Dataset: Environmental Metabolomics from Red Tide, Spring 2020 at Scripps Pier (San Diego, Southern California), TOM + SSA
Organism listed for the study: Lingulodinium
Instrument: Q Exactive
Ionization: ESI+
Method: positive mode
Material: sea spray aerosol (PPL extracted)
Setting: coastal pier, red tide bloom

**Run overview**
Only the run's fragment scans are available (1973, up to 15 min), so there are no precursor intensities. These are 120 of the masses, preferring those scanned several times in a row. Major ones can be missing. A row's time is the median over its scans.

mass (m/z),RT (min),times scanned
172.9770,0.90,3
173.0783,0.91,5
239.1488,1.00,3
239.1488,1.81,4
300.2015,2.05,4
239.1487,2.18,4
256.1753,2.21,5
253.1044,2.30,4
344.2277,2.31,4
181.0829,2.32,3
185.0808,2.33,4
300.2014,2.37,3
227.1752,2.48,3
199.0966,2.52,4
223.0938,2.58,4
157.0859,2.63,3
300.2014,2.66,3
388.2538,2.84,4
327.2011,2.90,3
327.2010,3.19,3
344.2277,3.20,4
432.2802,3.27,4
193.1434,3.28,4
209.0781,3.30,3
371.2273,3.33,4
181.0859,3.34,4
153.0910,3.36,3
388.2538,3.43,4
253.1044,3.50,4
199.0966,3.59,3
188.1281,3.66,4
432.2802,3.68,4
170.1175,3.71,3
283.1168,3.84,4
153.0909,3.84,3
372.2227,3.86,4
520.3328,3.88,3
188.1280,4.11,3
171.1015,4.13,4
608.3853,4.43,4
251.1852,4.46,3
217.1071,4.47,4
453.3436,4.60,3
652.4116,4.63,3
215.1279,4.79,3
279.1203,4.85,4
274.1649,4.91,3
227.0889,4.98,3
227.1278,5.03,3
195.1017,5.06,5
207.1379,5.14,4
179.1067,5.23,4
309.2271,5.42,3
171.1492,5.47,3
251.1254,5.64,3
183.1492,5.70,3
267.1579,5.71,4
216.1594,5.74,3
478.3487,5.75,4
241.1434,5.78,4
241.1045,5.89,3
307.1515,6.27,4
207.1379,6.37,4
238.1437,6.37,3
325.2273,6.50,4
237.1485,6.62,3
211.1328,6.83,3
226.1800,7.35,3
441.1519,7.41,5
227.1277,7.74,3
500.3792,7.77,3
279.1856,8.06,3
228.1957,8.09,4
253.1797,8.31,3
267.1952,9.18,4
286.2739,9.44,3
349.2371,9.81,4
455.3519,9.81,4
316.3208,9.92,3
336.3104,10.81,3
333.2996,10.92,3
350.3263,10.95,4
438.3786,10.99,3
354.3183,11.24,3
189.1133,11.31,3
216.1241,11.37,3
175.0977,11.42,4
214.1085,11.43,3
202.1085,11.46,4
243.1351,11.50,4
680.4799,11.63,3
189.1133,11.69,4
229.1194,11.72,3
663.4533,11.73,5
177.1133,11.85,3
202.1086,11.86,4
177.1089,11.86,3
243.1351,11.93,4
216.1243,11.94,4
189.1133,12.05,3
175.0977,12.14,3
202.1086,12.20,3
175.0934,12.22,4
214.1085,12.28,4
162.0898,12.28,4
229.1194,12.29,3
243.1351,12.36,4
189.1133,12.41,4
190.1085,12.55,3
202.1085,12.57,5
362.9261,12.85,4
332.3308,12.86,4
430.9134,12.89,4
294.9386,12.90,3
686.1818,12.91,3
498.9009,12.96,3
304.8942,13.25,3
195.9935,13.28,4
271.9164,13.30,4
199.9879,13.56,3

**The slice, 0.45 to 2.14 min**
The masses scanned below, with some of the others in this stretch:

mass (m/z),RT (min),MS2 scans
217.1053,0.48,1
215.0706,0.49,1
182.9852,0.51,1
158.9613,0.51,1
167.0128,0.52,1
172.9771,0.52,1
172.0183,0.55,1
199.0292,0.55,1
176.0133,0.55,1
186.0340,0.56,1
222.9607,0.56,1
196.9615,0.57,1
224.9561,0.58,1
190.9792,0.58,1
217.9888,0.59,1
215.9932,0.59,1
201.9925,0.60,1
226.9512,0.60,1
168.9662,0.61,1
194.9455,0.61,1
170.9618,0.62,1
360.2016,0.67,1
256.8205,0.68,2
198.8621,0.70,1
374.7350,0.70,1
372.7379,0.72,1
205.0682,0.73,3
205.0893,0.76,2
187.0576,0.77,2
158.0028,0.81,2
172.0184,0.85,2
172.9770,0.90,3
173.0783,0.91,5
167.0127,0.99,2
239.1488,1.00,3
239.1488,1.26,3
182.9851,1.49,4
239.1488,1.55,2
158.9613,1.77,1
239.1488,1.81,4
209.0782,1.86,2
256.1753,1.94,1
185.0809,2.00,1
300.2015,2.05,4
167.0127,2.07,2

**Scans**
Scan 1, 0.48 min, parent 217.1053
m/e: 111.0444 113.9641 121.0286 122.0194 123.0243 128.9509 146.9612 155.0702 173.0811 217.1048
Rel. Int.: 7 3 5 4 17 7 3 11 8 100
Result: No confident formula. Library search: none.

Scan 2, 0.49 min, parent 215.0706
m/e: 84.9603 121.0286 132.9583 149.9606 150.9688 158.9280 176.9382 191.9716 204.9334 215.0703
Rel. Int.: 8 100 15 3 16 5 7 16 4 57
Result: Ranked ion formulas (unconfirmed): C13H11O3+ 0.38. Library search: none.

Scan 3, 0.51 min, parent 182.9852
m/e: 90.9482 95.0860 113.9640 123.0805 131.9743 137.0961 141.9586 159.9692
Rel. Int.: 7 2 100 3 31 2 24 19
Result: Likely inorganic or metal-containing ion.

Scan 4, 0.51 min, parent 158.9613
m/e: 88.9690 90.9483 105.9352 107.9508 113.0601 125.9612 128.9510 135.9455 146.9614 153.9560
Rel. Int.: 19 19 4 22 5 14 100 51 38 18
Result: Likely salt cluster ion.

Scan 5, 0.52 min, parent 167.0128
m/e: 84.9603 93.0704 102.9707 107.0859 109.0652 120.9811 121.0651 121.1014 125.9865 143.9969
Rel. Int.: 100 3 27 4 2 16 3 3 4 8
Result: Likely inorganic or metal-containing ion.

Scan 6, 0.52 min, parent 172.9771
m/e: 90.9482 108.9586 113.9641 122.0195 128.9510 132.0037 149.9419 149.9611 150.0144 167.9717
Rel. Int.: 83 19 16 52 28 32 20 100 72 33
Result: Likely inorganic or metal-containing ion.

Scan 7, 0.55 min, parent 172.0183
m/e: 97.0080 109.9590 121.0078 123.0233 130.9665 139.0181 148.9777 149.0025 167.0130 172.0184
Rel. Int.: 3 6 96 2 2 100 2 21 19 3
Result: Probably not a sample metabolite as such: calcium adduct ion, CaC7H6N3+.

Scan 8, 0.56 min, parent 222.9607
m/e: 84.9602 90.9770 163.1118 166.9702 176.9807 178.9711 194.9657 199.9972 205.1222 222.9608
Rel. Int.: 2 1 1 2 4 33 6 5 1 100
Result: Likely inorganic or metal-containing ion.

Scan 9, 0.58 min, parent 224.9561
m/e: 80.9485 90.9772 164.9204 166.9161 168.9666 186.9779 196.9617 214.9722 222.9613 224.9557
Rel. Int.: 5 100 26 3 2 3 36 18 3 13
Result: Likely inorganic or metal-containing ion. A better scan would help confirm this.

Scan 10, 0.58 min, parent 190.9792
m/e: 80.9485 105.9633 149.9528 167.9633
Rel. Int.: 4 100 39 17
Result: Likely inorganic or metal-containing ion.

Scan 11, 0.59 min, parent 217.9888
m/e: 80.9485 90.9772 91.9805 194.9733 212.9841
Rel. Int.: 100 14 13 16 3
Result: Likely inorganic or metal-containing ion.

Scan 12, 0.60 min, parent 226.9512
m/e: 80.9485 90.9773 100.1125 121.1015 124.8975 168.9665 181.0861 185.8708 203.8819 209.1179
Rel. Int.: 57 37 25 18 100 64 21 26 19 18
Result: Likely salt cluster ion. A better scan would help confirm this.

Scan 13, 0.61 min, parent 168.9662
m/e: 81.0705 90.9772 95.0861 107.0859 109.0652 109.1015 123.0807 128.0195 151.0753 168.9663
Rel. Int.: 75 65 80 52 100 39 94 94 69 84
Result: No confident formula. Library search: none.

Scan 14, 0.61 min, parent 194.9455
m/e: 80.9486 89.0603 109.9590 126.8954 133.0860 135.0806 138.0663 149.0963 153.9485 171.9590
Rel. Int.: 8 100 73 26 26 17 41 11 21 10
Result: Likely inorganic or metal-containing ion. A better scan would help confirm this.

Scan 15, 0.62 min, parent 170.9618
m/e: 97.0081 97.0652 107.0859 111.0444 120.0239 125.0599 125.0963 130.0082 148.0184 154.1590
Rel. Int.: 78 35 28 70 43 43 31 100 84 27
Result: No confident formula. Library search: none.

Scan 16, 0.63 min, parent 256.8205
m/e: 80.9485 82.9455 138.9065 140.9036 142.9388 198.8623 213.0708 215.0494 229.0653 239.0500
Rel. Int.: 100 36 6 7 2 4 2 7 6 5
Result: Likely inorganic or metal-containing ion.

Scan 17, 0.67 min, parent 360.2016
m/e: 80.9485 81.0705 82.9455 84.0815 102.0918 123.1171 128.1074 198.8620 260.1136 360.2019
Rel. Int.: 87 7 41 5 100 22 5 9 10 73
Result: Tentative composition C17H30NO7+.
Fragment ions:
81.0705: C6H9+
84.0815: C5H10N+
102.0918: C5H12NO+
123.1171: C9H15+
128.1074: C7H14NO+
260.1136: C11H18NO6+
360.2019: C17H30NO7+ (precursor)

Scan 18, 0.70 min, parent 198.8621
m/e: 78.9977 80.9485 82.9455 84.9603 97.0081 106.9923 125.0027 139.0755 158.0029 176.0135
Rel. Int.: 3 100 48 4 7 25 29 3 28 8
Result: Likely inorganic or metal-containing ion. A better scan would help confirm this.

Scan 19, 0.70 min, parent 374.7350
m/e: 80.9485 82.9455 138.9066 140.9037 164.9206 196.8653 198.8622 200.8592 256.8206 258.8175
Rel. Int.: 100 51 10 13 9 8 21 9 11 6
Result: Likely inorganic or metal-containing ion.

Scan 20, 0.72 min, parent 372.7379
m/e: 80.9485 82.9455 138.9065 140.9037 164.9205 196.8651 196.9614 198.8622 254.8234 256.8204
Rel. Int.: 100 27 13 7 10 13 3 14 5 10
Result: Likely inorganic or metal-containing ion.

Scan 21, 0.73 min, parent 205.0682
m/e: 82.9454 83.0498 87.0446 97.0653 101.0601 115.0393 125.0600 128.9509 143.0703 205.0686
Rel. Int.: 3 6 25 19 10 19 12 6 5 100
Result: [M+Na]+ of C6H14O6; a weak lead is Mannitol, OCC(O)C(O)C(O)C(O)CO or something close to it. The call may need more than this one scan.
Fragment ions:
83.0498: C5H7O+
87.0446: C4H7O2+
97.0653: C6H9O+
101.0601: C5H9O2+
115.0393: C5H7O3+
205.0686: C6H14NaO6+ (precursor)

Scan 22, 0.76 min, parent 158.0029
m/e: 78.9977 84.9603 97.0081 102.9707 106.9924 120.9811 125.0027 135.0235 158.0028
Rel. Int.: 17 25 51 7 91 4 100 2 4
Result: Probably not a sample metabolite as such: calcium adduct ion, CaC6H4N3+.

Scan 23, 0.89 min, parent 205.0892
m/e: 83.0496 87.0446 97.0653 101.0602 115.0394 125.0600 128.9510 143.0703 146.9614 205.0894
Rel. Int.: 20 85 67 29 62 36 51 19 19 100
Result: Ranked ion formulas (unconfirmed): C9H17O3S+ 0.91. If C9H17O3S+: fragments: 143.0703 C7H11O3+, 125.0600 C7H9O2+, 115.0394 C5H7O3+, 101.0602 C5H9O2+, 97.0653 C6H9O+, 87.0446 C4H7O2+, 83.0496 C5H7O+. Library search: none.

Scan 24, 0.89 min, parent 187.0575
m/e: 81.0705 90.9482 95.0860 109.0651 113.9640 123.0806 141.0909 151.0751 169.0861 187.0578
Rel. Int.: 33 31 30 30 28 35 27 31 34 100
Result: Tentative composition C6H12NaO5+. Much of the strong signal is not assigned to this ion.

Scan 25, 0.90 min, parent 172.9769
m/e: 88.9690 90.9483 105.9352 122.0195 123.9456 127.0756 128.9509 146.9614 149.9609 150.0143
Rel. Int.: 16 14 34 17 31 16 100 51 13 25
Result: Likely inorganic or metal-containing ion.

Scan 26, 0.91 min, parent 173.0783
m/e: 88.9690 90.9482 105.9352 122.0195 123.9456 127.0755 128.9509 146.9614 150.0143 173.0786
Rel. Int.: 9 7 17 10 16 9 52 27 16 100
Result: Tentative composition C6H14NaO4+. A better scan would help confirm this. Much of the strong signal is not assigned to this ion.

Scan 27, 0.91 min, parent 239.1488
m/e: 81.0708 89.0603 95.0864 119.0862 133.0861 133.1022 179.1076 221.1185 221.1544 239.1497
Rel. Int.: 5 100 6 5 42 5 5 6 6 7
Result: [M+H]+ of C10H22O6; a weak lead is pentaethylene glycol, OCCOCCOCCOCCOCCO or something close to it.
Fragment ions:
81.0708: C6H9+
89.0603: C4H9O2+
95.0864: C7H11+
119.0862: C9H11+
133.0861: C6H13O3+
239.1497: C10H23O6+ (precursor)
Ranked candidates for C10H22O6 [M+H]+:
pentaethylene glycol, OCCOCCOCCOCCOCCO: 43%
none of these: 57%

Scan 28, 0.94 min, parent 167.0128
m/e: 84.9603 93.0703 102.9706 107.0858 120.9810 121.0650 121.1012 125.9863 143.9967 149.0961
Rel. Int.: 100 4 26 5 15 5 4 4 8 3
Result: Likely inorganic or metal-containing ion.

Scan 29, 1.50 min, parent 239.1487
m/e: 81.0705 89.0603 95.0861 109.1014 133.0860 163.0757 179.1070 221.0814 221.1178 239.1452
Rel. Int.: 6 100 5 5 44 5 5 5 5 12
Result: [M+H]+ of C10H22O6; a weak lead is pentaethylene glycol, OCCOCCOCCOCCOCCO or something close to it. Likely class: Organooxygen compounds.
Fragment ions:
81.0705: C6H9+
89.0603: C4H9O2+
95.0861: C7H11+
109.1014: C8H13+
133.0860: C6H13O3+
Ranked candidates for C10H22O6 [M+H]+:
pentaethylene glycol, OCCOCCOCCOCCOCCO: 43%
none of these: 57%

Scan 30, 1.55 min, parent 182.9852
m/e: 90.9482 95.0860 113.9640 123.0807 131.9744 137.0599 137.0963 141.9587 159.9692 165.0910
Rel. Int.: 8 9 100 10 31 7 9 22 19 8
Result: Likely inorganic or metal-containing ion. A better scan would help confirm this.

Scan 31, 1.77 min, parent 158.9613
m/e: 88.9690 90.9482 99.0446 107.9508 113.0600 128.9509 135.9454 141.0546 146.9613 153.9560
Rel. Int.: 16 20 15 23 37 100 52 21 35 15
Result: Likely salt cluster ion.

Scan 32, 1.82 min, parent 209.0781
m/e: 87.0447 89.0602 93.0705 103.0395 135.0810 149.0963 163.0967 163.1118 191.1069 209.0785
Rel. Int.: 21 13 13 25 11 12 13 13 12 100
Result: Tentative composition C9H14NaO4+. The call may need more than this one scan.
Fragment ions:
87.0447: C4H7O2+
89.0602: C4H9O2+
93.0705: C7H9+
103.0395: C4H7O3+
135.0810: C9H11O+
209.0785: C9H14NaO4+ (precursor)

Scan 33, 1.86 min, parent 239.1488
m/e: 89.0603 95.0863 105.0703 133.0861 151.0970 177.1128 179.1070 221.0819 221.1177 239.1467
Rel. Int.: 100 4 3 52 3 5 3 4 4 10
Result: [M+H]+ of C10H22O6, probably pentaethylene glycol, OCCOCCOCCOCCOCCO. Likely class: Organooxygen compounds.
Fragment ions:
89.0603: C4H9O2+
133.0861: C6H13O3+
177.1128: C8H17O4+
Ranked candidates for C10H22O6 [M+H]+:
pentaethylene glycol, OCCOCCOCCOCCOCCO: 86%
none of these: 14%

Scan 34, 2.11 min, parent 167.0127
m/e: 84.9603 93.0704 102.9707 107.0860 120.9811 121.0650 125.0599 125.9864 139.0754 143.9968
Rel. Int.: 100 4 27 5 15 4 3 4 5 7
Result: Likely inorganic or metal-containing ion.

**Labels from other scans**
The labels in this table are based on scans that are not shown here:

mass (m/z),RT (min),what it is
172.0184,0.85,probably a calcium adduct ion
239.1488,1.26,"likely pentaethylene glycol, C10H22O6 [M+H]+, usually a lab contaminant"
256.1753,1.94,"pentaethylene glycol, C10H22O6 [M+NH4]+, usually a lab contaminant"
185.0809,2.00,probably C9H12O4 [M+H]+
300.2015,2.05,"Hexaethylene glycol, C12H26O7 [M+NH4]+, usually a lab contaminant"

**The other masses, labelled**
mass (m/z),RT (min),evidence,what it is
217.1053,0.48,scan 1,unknown
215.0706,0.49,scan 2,unknown
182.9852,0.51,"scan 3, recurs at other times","probably an inorganic or metal-containing ion (perhaps background, or a peak's tail)"
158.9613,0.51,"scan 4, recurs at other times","probably a salt cluster ion (perhaps background, or a peak's tail)"
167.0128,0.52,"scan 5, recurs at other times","probably an inorganic or metal-containing ion (perhaps background, or a peak's tail)"
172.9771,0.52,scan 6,probably an inorganic or metal-containing ion
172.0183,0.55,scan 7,probably a calcium adduct ion
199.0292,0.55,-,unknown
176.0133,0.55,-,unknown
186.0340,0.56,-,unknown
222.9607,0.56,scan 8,probably an inorganic or metal-containing ion
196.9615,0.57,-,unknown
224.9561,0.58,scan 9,probably an inorganic or metal-containing ion
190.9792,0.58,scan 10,probably an inorganic or metal-containing ion
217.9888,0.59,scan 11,probably an inorganic or metal-containing ion
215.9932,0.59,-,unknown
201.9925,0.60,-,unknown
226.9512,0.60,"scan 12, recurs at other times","probably a salt cluster ion (perhaps background, or a peak's tail)"
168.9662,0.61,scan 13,unknown
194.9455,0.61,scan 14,probably an inorganic or metal-containing ion
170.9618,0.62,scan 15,unknown
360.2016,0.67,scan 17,tentatively C17H30NO7+
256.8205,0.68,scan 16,probably an inorganic or metal-containing ion
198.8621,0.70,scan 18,probably an inorganic or metal-containing ion
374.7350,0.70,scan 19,probably an inorganic or metal-containing ion
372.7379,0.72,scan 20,probably an inorganic or metal-containing ion
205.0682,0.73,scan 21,"tentatively Mannitol or an isomer, C6H14O6 [M+Na]+"
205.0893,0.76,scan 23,unknown
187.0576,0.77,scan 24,tentatively C6H12NaO5+ (the spectrum may be mixed)
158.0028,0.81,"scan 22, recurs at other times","probably a calcium adduct ion (perhaps background, or a peak's tail)"
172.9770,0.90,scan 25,probably an inorganic or metal-containing ion
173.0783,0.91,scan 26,tentatively C6H14NaO4+ (the spectrum may be mixed)
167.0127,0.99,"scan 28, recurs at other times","probably an inorganic or metal-containing ion (perhaps background, or a peak's tail)"
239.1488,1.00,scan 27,"tentatively pentaethylene glycol or an isomer, C10H22O6 [M+H]+, usually a lab contaminant"
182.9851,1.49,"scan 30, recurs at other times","probably an inorganic or metal-containing ion (perhaps background, or a peak's tail)"
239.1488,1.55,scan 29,"tentatively pentaethylene glycol or an isomer, C10H22O6 [M+H]+, usually a lab contaminant"
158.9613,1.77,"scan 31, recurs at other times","probably a salt cluster ion (perhaps background, or a peak's tail)"
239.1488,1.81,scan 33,"likely pentaethylene glycol, C10H22O6 [M+H]+, usually a lab contaminant"
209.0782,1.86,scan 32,tentatively C9H14NaO4+
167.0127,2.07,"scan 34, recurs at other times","probably an inorganic or metal-containing ion (perhaps background, or a peak's tail)"